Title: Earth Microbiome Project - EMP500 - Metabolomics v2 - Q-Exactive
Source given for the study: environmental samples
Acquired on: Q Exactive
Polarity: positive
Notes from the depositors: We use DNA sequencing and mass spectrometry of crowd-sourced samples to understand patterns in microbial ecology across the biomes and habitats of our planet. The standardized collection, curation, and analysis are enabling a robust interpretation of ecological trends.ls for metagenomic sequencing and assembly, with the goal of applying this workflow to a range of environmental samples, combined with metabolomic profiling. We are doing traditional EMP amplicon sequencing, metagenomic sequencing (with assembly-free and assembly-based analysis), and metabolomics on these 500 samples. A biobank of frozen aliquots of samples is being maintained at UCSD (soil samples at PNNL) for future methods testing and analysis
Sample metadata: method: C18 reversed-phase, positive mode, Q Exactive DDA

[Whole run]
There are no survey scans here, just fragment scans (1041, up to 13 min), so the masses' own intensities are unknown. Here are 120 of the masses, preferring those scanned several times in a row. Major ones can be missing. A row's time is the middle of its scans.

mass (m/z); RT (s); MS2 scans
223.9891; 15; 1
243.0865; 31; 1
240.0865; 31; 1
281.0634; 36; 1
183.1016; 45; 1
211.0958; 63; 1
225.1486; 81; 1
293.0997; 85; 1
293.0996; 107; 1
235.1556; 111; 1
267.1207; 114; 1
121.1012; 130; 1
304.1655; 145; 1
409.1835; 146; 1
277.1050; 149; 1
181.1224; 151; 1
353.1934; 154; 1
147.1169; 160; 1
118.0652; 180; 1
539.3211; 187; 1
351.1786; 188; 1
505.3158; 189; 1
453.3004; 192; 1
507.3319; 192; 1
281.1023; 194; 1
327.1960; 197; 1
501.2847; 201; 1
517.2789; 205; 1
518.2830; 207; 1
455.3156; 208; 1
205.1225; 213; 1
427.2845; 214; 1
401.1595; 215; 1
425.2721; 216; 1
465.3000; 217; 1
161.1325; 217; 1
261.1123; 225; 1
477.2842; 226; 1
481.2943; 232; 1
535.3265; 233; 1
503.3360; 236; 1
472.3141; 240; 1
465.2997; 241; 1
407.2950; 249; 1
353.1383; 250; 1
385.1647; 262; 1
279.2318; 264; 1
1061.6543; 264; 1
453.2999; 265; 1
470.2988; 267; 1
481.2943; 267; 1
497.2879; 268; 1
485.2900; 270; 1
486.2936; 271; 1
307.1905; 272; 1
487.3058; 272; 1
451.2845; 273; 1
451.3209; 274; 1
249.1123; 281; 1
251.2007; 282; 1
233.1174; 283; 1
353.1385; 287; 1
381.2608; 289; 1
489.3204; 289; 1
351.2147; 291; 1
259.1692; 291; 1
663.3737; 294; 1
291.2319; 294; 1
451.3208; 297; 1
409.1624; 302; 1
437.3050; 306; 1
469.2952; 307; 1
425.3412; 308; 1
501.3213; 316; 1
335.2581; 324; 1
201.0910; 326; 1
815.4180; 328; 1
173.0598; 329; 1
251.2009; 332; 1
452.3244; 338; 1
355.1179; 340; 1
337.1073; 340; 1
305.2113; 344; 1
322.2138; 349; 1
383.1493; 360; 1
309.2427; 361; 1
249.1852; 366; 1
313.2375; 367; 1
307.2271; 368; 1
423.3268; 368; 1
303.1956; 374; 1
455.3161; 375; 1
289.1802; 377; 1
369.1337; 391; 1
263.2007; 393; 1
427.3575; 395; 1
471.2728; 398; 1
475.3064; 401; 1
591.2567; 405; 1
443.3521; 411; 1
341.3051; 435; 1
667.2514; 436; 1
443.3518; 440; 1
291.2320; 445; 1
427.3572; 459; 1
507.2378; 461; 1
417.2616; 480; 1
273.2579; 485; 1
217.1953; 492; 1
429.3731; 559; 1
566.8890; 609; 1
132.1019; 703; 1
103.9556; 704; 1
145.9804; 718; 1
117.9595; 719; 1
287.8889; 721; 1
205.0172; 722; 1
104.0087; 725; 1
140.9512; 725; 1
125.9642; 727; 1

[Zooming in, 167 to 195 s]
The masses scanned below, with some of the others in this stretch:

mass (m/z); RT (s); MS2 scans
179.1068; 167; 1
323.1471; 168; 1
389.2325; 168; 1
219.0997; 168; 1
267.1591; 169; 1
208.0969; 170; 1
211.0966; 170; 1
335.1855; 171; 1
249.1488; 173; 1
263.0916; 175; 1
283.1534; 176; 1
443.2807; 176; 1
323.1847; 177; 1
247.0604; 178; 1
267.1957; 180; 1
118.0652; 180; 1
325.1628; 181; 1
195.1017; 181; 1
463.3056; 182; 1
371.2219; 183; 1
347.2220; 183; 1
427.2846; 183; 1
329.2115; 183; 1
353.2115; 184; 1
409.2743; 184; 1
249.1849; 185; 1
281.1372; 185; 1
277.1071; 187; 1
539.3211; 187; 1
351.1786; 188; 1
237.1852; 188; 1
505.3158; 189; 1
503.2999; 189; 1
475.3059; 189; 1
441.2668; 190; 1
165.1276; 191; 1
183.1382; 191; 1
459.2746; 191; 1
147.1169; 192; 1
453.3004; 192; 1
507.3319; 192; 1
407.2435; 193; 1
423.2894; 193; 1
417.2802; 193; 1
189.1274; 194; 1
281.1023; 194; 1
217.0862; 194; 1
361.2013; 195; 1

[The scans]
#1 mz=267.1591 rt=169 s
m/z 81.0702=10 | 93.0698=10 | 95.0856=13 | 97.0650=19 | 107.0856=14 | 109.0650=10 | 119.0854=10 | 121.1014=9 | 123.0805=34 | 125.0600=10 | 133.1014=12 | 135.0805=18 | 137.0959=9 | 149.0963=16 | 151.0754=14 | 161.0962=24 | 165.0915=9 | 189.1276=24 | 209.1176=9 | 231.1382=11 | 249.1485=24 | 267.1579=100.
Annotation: Ion formula C15H23O4+; adduct and structure open. Confidence 1.00.
Fragment ions: 81.0702 C6H9+; 93.0698 C7H9+; 95.0856 C7H11+; 97.0650 C6H9O+; 107.0856 C8H11+; 109.0650 C7H9O+; 119.0854 C9H11+; 123.0805 C8H11O+; 125.0600 C7H9O2+; 135.0805 C9H11O+; 137.0959 C9H13O+; 149.0963 C10H13O+; 151.0754 C9H11O2+; 161.0962 C11H13O+; 165.0915 C10H13O2+; 189.1276 C13H17O+; 209.1176 C12H17O3+; 231.1382 C15H19O2+; 249.1485 C15H21O3+; 267.1579 C15H23O4+ (precursor)

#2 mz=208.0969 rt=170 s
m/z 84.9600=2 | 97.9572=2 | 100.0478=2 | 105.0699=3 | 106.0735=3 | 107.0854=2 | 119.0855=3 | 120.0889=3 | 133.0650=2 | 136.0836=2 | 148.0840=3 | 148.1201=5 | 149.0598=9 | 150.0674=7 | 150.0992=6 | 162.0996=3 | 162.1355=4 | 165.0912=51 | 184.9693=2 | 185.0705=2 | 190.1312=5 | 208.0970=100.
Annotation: Ion formula C11H14NO3+; adduct and structure open. Confidence 0.99.
Fragment ions: 105.0699 C8H9+; 107.0854 C8H11+; 119.0855 C9H11+; 133.0650 C9H9O+; 149.0598 C9H9O2+; 150.0674 C9H10O2+•; 165.0912 C10H13O2+; 208.0970 C11H14NO3+ (precursor)

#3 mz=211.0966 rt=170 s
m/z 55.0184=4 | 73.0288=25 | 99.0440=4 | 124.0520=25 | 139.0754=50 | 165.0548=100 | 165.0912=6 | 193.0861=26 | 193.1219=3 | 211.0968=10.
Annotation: [M+H]+ of C11H14O4; a weak lead is 1-(3,4-dimethoxyphenyl)-3-hydroxypropan-1-one, COc1ccc(C(=O)CCO)cc1OC or something close to it. Confidence 0.50.
Fragment ions: 73.0288 C3H5O2+; 124.0520 C7H8O2+•; 139.0754 C8H11O2+; 165.0548 C9H9O3+; 165.0912 C10H13O2+; 193.0861 C11H13O3+; 211.0968 C11H15O4+ (precursor)
Possible structures for C11H14O4 [M+H]+ (probability): 1-(3,4-dimethoxyphenyl)-3-hydroxypropan-1-one, COc1ccc(C(=O)CCO)cc1OC 41%; something else 59%

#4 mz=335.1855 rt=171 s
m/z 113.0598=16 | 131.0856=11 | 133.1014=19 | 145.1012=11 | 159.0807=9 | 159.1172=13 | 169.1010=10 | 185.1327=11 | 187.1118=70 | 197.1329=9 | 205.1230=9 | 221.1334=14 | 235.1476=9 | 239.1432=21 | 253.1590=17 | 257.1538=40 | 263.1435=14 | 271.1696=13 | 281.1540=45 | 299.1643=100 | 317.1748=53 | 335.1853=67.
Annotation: C19H27O5+; most likely C19H26O5 as [M+H]+. No structure assigned. Confidence 0.82.
Fragment ions: 113.0598 C6H9O2+; 159.0807 C11H11O+; 169.1010 C13H13+; 185.1327 C14H17+; 187.1118 C13H15O+; 197.1329 C15H17+; 205.1230 C13H17O2+; 221.1334 C17H17+; 235.1476 C18H19+; 239.1432 C17H19O+; 253.1590 C18H21O+; 257.1538 C17H21O2+; 263.1435 C19H19O+; 271.1696 C18H23O2+; 281.1540 C19H21O2+; 299.1643 C19H23O3+; 317.1748 C19H25O4+; 335.1853 C19H27O5+ (precursor)
Possible structures for C19H26O5 [M+H]+ (probability): Rubrosterone, CC12CC(O)C(O)CC1C(=O)C=C1C2CCC2(C)C(=O)CCC12O 45%; CC12CCC3C(CC(O)C4(O)CC=CC(=O)C34C)C1(O)CCC2=O 4%; something else 51%

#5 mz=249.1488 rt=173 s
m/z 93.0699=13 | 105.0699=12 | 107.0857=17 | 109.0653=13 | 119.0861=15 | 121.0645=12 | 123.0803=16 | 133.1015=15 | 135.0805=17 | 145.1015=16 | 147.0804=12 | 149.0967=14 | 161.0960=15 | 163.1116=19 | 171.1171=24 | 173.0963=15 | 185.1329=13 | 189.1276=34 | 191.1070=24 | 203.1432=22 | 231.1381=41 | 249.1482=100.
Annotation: Ion formula C15H21O3+; adduct and structure open. Confidence 1.00.
Fragment ions: 93.0699 C7H9+; 105.0699 C8H9+; 107.0857 C8H11+; 109.0653 C7H9O+; 119.0861 C9H11+; 121.0645 C8H9O+; 123.0803 C8H11O+; 135.0805 C9H11O+; 147.0804 C10H11O+; 149.0967 C10H13O+; 161.0960 C11H13O+; 163.1116 C11H15O+; 173.0963 C12H13O+; 185.1329 C14H17+; 189.1276 C13H17O+; 191.1070 C12H15O2+; 203.1432 C14H19O+; 231.1381 C15H19O2+; 249.1482 C15H21O3+ (precursor)

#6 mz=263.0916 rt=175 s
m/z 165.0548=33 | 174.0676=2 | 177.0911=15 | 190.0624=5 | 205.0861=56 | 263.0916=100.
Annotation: Ion formula C14H15O5+; adduct and structure open. Confidence 0.99.
Fragment ions: 165.0548 C9H9O3+; 177.0911 C11H13O2+; 205.0861 C12H13O3+; 263.0916 C14H15O5+ (precursor)
Possible structures for C14H14O5 [M+H]+ (probability): 6-(3,4-dimethoxyphenyl)-4-methoxypyran-2-one, COc1cc(-c2ccc(OC)c(OC)c2)oc(=O)c1 13%; 6-(3,4-dimethoxyphenyl)-4-hydroxy-3-methylpyran-2-one, COc1ccc(-c2cc(O)c(C)c(=O)o2)cc1OC 5%; something else 82%

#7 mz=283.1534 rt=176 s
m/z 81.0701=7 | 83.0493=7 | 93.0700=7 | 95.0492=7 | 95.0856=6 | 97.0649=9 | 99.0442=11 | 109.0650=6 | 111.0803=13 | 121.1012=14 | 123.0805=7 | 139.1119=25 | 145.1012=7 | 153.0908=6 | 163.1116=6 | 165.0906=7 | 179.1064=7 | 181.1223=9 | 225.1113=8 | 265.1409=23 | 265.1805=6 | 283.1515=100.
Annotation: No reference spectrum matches. No formula scored well. Small ions: 163.1116 C11H15O+, 139.1119 C9H15O+, 123.0805 C8H11O+, 111.0803 C7H11O+, 109.0650 C7H9O+, 99.0442 C5H7O2+, 97.0649 C6H9O+, 95.0856 C7H11+, 95.0492 C6H7O+, 93.0700 C7H9+, 83.0493 C5H7O+, 81.0701 C6H9+.

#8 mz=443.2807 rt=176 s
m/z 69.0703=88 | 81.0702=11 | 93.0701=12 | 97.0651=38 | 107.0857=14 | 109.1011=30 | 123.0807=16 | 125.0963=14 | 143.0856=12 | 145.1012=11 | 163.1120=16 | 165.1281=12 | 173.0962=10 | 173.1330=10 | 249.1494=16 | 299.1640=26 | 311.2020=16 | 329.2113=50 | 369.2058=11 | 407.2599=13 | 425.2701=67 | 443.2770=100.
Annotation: Ion formula C27H39O5+; adduct and structure open. Confidence 1.00.
Fragment ions: 69.0703 C5H9+; 81.0702 C6H9+; 93.0701 C7H9+; 97.0651 C6H9O+; 107.0857 C8H11+; 109.1011 C8H13+; 123.0807 C8H11O+; 125.0963 C8H13O+; 143.0856 C11H11+; 163.1120 C11H15O+; 165.1281 C11H17O+; 173.0962 C12H13O+; 249.1494 C15H21O3+; 299.1640 C19H23O3+; 329.2113 C21H29O3+; 369.2058 C23H29O4+; 425.2701 C27H37O4+; 443.2770 C27H39O5+ (precursor)

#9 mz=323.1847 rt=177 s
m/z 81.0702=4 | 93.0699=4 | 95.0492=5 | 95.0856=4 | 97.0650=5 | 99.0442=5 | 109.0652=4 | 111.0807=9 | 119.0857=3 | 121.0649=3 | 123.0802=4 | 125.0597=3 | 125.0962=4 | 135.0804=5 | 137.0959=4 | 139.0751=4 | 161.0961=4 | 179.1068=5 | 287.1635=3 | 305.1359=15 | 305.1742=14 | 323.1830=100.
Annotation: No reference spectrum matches. No formula scored well. Mass differences fit H2O to 305.1742, 2 H2O to 287.1635. Small ions: 137.0959 C9H13O+, 135.0804 C9H11O+, 125.0962 C8H13O+, 125.0597 C7H9O2+, 123.0802 C8H11O+, 121.0649 C8H9O+, 119.0857 C9H11+, 111.0807 C7H11O+, 109.0652 C7H9O+, 99.0442 C5H7O2+, 97.0650 C6H9O+, 95.0856 C7H11+, 95.0492 C6H7O+, 93.0699 C7H9+, 81.0702 C6H9+.

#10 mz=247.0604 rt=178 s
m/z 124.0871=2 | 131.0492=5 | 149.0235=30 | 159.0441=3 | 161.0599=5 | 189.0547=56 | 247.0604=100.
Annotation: C13H11O5+; most likely C13H10O5 as [M+H]+. No structure assigned. Confidence 0.93.
Fragment ions: 131.0492 C9H7O+; 149.0235 C8H5O3+; 159.0441 C10H7O2+; 161.0599 C10H9O2+; 189.0547 C11H9O3+; 247.0604 C13H11O5+ (precursor)
Possible structures for C13H10O5 [M+H]+ (probability): COc1cc(-c2ccc3c(c2)OCO3)oc(=O)c1 11%; 6-(1,3-benzodioxol-4-yl)-4-methoxypyran-2-one, COc1cc(-c2cccc3c2OCO3)oc(=O)c1 3%; Cc1cc(=O)c(O)c(-c2ccc3c(c2)OCO3)o1 (in silico) 3%; something else 83%

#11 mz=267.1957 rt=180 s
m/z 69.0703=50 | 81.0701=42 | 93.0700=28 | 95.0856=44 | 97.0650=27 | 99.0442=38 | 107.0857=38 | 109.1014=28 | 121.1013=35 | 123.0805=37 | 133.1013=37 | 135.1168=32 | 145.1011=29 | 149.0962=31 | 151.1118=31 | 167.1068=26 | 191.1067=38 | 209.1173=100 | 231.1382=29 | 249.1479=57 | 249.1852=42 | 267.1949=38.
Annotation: Ion formula C16H27O3+; adduct and structure open. Confidence 0.94.
Fragment ions: 69.0703 C5H9+; 81.0701 C6H9+; 93.0700 C7H9+; 95.0856 C7H11+; 97.0650 C6H9O+; 99.0442 C5H7O2+; 107.0857 C8H11+; 109.1014 C8H13+; 123.0805 C8H11O+; 149.0962 C10H13O+; 151.1118 C10H15O+; 167.1068 C10H15O2+; 209.1173 C12H17O3+; 249.1852 C16H25O2+; 267.1949 C16H27O3+ (precursor)

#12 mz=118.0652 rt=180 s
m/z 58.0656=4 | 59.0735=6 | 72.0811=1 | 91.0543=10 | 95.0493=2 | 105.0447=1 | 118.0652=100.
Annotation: Ion formula C8H8N+; adduct and structure open. This scan alone may not settle the call.

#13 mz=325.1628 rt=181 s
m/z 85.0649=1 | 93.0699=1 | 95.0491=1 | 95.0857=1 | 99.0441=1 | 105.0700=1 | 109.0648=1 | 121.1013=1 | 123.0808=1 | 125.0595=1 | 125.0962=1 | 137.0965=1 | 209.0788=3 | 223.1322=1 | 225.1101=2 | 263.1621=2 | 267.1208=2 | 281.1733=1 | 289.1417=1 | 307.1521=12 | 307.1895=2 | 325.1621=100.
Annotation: Best ion formula, uncertain: C15H26NaO6+. Confidence 0.80.
Fragment ions: 85.0649 C5H9O+; 93.0699 C7H9+; 95.0491 C6H7O+; 95.0857 C7H11+; 99.0441 C5H7O2+; 105.0700 C8H9+; 109.0648 C7H9O+; 123.0808 C8H11O+; 125.0595 C7H9O2+; 125.0962 C8H13O+; 137.0965 C9H13O+; 209.0788 C9H14NaO4+; 223.1322 C13H19O3+; 225.1101 C10H18NaO4+; 263.1621 C14H24NaO3+; 267.1208 C12H20NaO5+; 281.1733 C14H26NaO4+; 307.1521 C15H24NaO5+; 325.1621 C15H26NaO6+ (precursor)

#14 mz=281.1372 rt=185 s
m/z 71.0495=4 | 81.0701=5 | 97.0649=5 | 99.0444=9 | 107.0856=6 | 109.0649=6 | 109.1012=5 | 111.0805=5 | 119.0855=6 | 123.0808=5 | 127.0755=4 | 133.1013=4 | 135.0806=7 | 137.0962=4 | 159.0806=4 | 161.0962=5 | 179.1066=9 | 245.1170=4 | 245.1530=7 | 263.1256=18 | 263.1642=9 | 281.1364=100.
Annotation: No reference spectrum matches. No formula scored well. Mass differences fit H2O to 263.1256, 2 H2O to 245.1170. Small ions: 137.0962 C9H13O+, 135.0806 C9H11O+, 127.0755 C7H11O2+, 123.0808 C8H11O+, 119.0855 C9H11+, 111.0805 C7H11O+, 109.1012 C8H13+, 109.0649 C7H9O+, 107.0856 C8H11+, 99.0444 C5H7O2+, 97.0649 C6H9O+, 81.0701 C6H9+, 71.0495 C4H7O+.

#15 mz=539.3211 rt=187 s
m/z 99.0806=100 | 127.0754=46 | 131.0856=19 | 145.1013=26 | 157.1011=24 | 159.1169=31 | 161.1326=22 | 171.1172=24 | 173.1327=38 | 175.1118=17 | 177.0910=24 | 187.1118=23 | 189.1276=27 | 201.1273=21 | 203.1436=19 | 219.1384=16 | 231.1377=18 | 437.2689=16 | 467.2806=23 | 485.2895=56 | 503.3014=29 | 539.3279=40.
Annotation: Best ion formula, uncertain: C29H47O9+. Confidence 0.81.
Fragment ions: 99.0806 C6H11O+; 127.0754 C7H11O2+; 175.1118 C12H15O+; 177.0910 C11H13O2+; 187.1118 C13H15O+; 189.1276 C13H17O+; 201.1273 C14H17O+; 203.1436 C14H19O+; 219.1384 C14H19O2+; 231.1377 C15H19O2+; 437.2689 C28H37O4+; 467.2806 C29H39O5+; 485.2895 C29H41O6+; 503.3014 C29H43O7+; 539.3279 C29H47O9+ (precursor)

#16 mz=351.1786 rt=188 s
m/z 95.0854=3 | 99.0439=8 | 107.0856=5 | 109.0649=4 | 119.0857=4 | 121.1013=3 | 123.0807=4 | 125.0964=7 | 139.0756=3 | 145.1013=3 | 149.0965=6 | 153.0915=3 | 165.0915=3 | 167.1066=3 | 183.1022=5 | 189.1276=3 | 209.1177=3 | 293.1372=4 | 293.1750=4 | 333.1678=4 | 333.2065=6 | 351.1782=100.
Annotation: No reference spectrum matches. No formula scored well. Mass differences fit H2O to 333.1678. Small ions: 165.0915 C10H13O2+, 153.0915 C9H13O2+, 149.0965 C10H13O+, 139.0756 C8H11O2+, 125.0964 C8H13O+, 123.0807 C8H11O+, 119.0857 C9H11+, 109.0649 C7H9O+, 107.0856 C8H11+, 99.0439 C5H7O2+, 95.0854 C7H11+.

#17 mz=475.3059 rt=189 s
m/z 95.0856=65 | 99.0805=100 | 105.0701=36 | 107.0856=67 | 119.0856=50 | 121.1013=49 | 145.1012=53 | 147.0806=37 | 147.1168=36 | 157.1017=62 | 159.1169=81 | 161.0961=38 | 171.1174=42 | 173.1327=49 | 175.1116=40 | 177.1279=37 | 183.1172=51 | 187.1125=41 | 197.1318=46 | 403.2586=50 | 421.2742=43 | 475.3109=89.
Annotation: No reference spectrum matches. Ranked ion formulas (unconfirmed): C28H43O6+, score 0.89. If C28H43O6+: assigned ions: 421.2742 C28H37O3+, 197.1318 C15H17+, 187.1125 C13H15O+, 183.1172 C14H15+, 177.1279 C12H17O+, 175.1116 C12H15O+, 161.0961 C11H13O+, 147.0806 C10H11O+, 119.0856 C9H11+, 107.0856 C8H11+, 105.0701 C8H9+, 99.0805 C6H11O+, 95.0856 C7H11+. Mass differences fit 3 H2O to 421.2742.

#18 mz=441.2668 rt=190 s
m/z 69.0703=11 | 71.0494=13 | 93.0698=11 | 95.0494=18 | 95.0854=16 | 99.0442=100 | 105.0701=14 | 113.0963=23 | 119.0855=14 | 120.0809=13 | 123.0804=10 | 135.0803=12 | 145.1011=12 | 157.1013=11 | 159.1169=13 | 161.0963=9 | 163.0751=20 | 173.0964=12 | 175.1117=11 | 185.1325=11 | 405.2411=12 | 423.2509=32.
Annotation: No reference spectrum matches. No formula scored well. Small ions: 135.0803 C9H11O+, 123.0804 C8H11O+, 120.0809 C8H10N+, 119.0855 C9H11+, 113.0963 C7H13O+, 105.0701 C8H9+, 99.0442 C5H7O2+, 95.0854 C7H11+, 95.0494 C6H7O+, 93.0698 C7H9+, 71.0494 C4H7O+, 69.0703 C5H9+.

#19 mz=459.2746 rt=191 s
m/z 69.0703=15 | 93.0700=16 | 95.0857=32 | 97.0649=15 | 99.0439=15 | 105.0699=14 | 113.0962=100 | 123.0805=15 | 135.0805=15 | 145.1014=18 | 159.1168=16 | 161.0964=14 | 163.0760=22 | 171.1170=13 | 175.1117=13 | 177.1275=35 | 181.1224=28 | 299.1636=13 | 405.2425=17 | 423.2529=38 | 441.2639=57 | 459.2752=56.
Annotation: Ion formula C27H39O6+; adduct and structure open. Confidence 0.99.
Fragment ions: 69.0703 C5H9+; 93.0700 C7H9+; 95.0857 C7H11+; 97.0649 C6H9O+; 99.0439 C5H7O2+; 105.0699 C8H9+; 113.0962 C7H13O+; 123.0805 C8H11O+; 135.0805 C9H11O+; 161.0964 C11H13O+; 163.0760 C10H11O2+; 175.1117 C12H15O+; 177.1275 C12H17O+; 181.1224 C11H17O2+; 299.1636 C19H23O3+; 405.2425 C27H33O3+; 423.2529 C27H35O4+; 441.2639 C27H37O5+; 459.2752 C27H39O6+ (precursor)

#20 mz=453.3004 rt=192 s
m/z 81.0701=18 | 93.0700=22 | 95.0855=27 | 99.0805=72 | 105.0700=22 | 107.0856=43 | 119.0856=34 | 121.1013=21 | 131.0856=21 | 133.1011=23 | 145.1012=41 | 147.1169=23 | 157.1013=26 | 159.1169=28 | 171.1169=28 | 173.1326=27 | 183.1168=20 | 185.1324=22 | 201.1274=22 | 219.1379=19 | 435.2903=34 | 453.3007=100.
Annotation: Ion formula C29H41O4+; adduct and structure open. Confidence 0.98.
Fragment ions: 81.0701 C6H9+; 93.0700 C7H9+; 95.0855 C7H11+; 99.0805 C6H11O+; 105.0700 C8H9+; 107.0856 C8H11+; 119.0856 C9H11+; 183.1168 C14H15+; 185.1324 C14H17+; 201.1274 C14H17O+; 219.1379 C14H19O2+; 435.2903 C29H39O3+; 453.3007 C29H41O4+ (precursor)

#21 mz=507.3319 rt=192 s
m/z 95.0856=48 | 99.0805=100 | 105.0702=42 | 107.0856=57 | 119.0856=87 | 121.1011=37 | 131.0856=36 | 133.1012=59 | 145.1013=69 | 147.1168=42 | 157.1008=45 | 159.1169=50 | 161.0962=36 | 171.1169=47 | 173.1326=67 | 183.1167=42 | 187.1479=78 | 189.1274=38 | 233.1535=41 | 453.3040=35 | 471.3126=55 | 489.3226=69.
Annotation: Ion formula C29H47O7+; adduct and structure open. Confidence 0.98.
Fragment ions: 95.0856 C7H11+; 99.0805 C6H11O+; 105.0702 C8H9+; 107.0856 C8H11+; 119.0856 C9H11+; 161.0962 C11H13O+; 183.1167 C14H15+; 187.1479 C14H19+; 189.1274 C13H17O+; 233.1535 C15H21O2+; 489.3226 C29H45O6+

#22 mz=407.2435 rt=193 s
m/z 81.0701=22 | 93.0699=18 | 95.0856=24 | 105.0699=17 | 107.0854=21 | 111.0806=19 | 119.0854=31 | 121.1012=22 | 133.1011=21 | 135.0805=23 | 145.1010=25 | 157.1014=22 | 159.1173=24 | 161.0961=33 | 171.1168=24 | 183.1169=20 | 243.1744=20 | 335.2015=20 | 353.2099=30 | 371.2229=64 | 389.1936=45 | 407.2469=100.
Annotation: Best ion formula, uncertain: C23H35O6+. Confidence 0.57.
Fragment ions: 81.0701 C6H9+; 93.0699 C7H9+; 95.0856 C7H11+; 105.0699 C8H9+; 107.0854 C8H11+; 111.0806 C7H11O+; 119.0854 C9H11+; 135.0805 C9H11O+; 161.0961 C11H13O+; 183.1169 C14H15+; 243.1744 C17H23O+; 335.2015 C23H27O2+; 371.2229 C23H31O4+; 407.2469 C23H35O6+ (precursor)
Possible structures for C23H34O6 [M+H]+ (probability): Strophanthidol, CC12CCC3C(CCC4(O)CC(O)CCC34CO)C1(O)CCC2C1=CC(=O)OC1 14%; something else 86%

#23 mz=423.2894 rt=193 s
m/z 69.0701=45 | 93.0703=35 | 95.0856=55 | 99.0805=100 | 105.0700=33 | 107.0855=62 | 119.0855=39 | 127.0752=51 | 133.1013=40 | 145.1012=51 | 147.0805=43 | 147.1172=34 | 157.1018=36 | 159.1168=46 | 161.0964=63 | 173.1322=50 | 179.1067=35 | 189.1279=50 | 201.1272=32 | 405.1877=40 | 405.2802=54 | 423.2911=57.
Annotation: Ion formula C28H39O3+; adduct and structure open. Confidence 0.97.
Fragment ions: 69.0701 C5H9+; 93.0703 C7H9+; 95.0856 C7H11+; 99.0805 C6H11O+; 105.0700 C8H9+; 107.0855 C8H11+; 119.0855 C9H11+; 127.0752 C7H11O2+; 147.0805 C10H11O+; 161.0964 C11H13O+; 179.1067 C11H15O2+; 189.1279 C13H17O+; 201.1272 C14H17O+; 405.2802 C28H37O2+; 423.2911 C28H39O3+ (precursor)

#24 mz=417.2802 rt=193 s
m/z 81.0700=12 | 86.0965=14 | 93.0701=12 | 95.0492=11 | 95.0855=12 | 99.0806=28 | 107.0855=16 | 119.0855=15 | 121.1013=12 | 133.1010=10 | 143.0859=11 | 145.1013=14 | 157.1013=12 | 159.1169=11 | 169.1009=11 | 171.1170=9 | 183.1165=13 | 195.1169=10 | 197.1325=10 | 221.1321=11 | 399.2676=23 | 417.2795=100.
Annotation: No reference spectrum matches. No formula scored well. Small ions: 169.1009 C13H13+, 143.0859 C11H11+, 119.0855 C9H11+, 107.0855 C8H11+, 99.0806 C6H11O+, 95.0855 C7H11+, 95.0492 C6H7O+, 93.0701 C7H9+, 86.0965 C5H12N+, 81.0700 C6H9+. Commonly read as 86.0965 (leucine or isoleucine immonium), though other structures fit.

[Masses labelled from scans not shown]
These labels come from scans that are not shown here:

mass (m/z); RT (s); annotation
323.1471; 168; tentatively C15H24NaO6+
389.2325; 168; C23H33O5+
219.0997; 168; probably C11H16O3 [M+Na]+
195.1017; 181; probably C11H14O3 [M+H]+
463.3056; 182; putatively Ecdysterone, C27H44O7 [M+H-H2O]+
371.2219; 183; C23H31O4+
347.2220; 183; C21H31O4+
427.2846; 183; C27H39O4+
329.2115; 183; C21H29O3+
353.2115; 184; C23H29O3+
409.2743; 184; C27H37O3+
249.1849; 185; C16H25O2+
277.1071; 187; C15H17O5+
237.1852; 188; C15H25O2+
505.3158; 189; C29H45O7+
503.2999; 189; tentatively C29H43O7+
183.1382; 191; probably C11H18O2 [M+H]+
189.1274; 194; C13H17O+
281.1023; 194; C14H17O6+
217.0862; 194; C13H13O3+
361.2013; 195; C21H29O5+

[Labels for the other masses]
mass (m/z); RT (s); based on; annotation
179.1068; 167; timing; probably [M+H-H2O]+ of the molecule that gives 219.0997 (C11H16O3)
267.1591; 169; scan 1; C15H23O4+
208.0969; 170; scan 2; C11H14NO3+
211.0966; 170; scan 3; tentatively 1-(3,4-dimethoxyphenyl)-3-hydroxypropan-1-one or an isomer, C11H14O4 [M+H]+
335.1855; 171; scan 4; probably C19H26O5 [M+H]+
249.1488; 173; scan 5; C15H21O3+
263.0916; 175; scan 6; C14H15O5+
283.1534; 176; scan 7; no label
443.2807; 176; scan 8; C27H39O5+
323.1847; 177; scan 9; no label
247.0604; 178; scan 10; probably C13H10O5 [M+H]+
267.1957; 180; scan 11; C16H27O3+
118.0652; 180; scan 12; probably C8H8N+
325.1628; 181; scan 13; tentatively C15H26NaO6+
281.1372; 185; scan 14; no label
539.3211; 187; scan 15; tentatively C29H47O9+
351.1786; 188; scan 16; no label
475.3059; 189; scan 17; no label
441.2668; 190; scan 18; no label
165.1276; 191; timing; probably [M+H-H2O]+ of the molecule that gives 183.1382 (C11H18O2)
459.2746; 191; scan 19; C27H39O6+
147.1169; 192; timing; probably [M+H-2H2O]+ of the molecule that gives 183.1382 (C11H18O2)
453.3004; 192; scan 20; C29H41O4+
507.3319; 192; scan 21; C29H47O7+
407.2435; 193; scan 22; tentatively C23H35O6+
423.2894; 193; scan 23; C28H39O3+
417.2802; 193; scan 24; no label

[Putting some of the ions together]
- At 168 s, 2 masses probably come from one molecule, C11H16O3: 219.0997 [M+Na]+ and 179.1068 [M+H-H2O]+.
- At 191 s, 3 masses probably come from one molecule, C11H18O2: 183.1382 [M+H]+, 165.1276 [M+H-H2O]+ and 147.1169 [M+H-2H2O]+.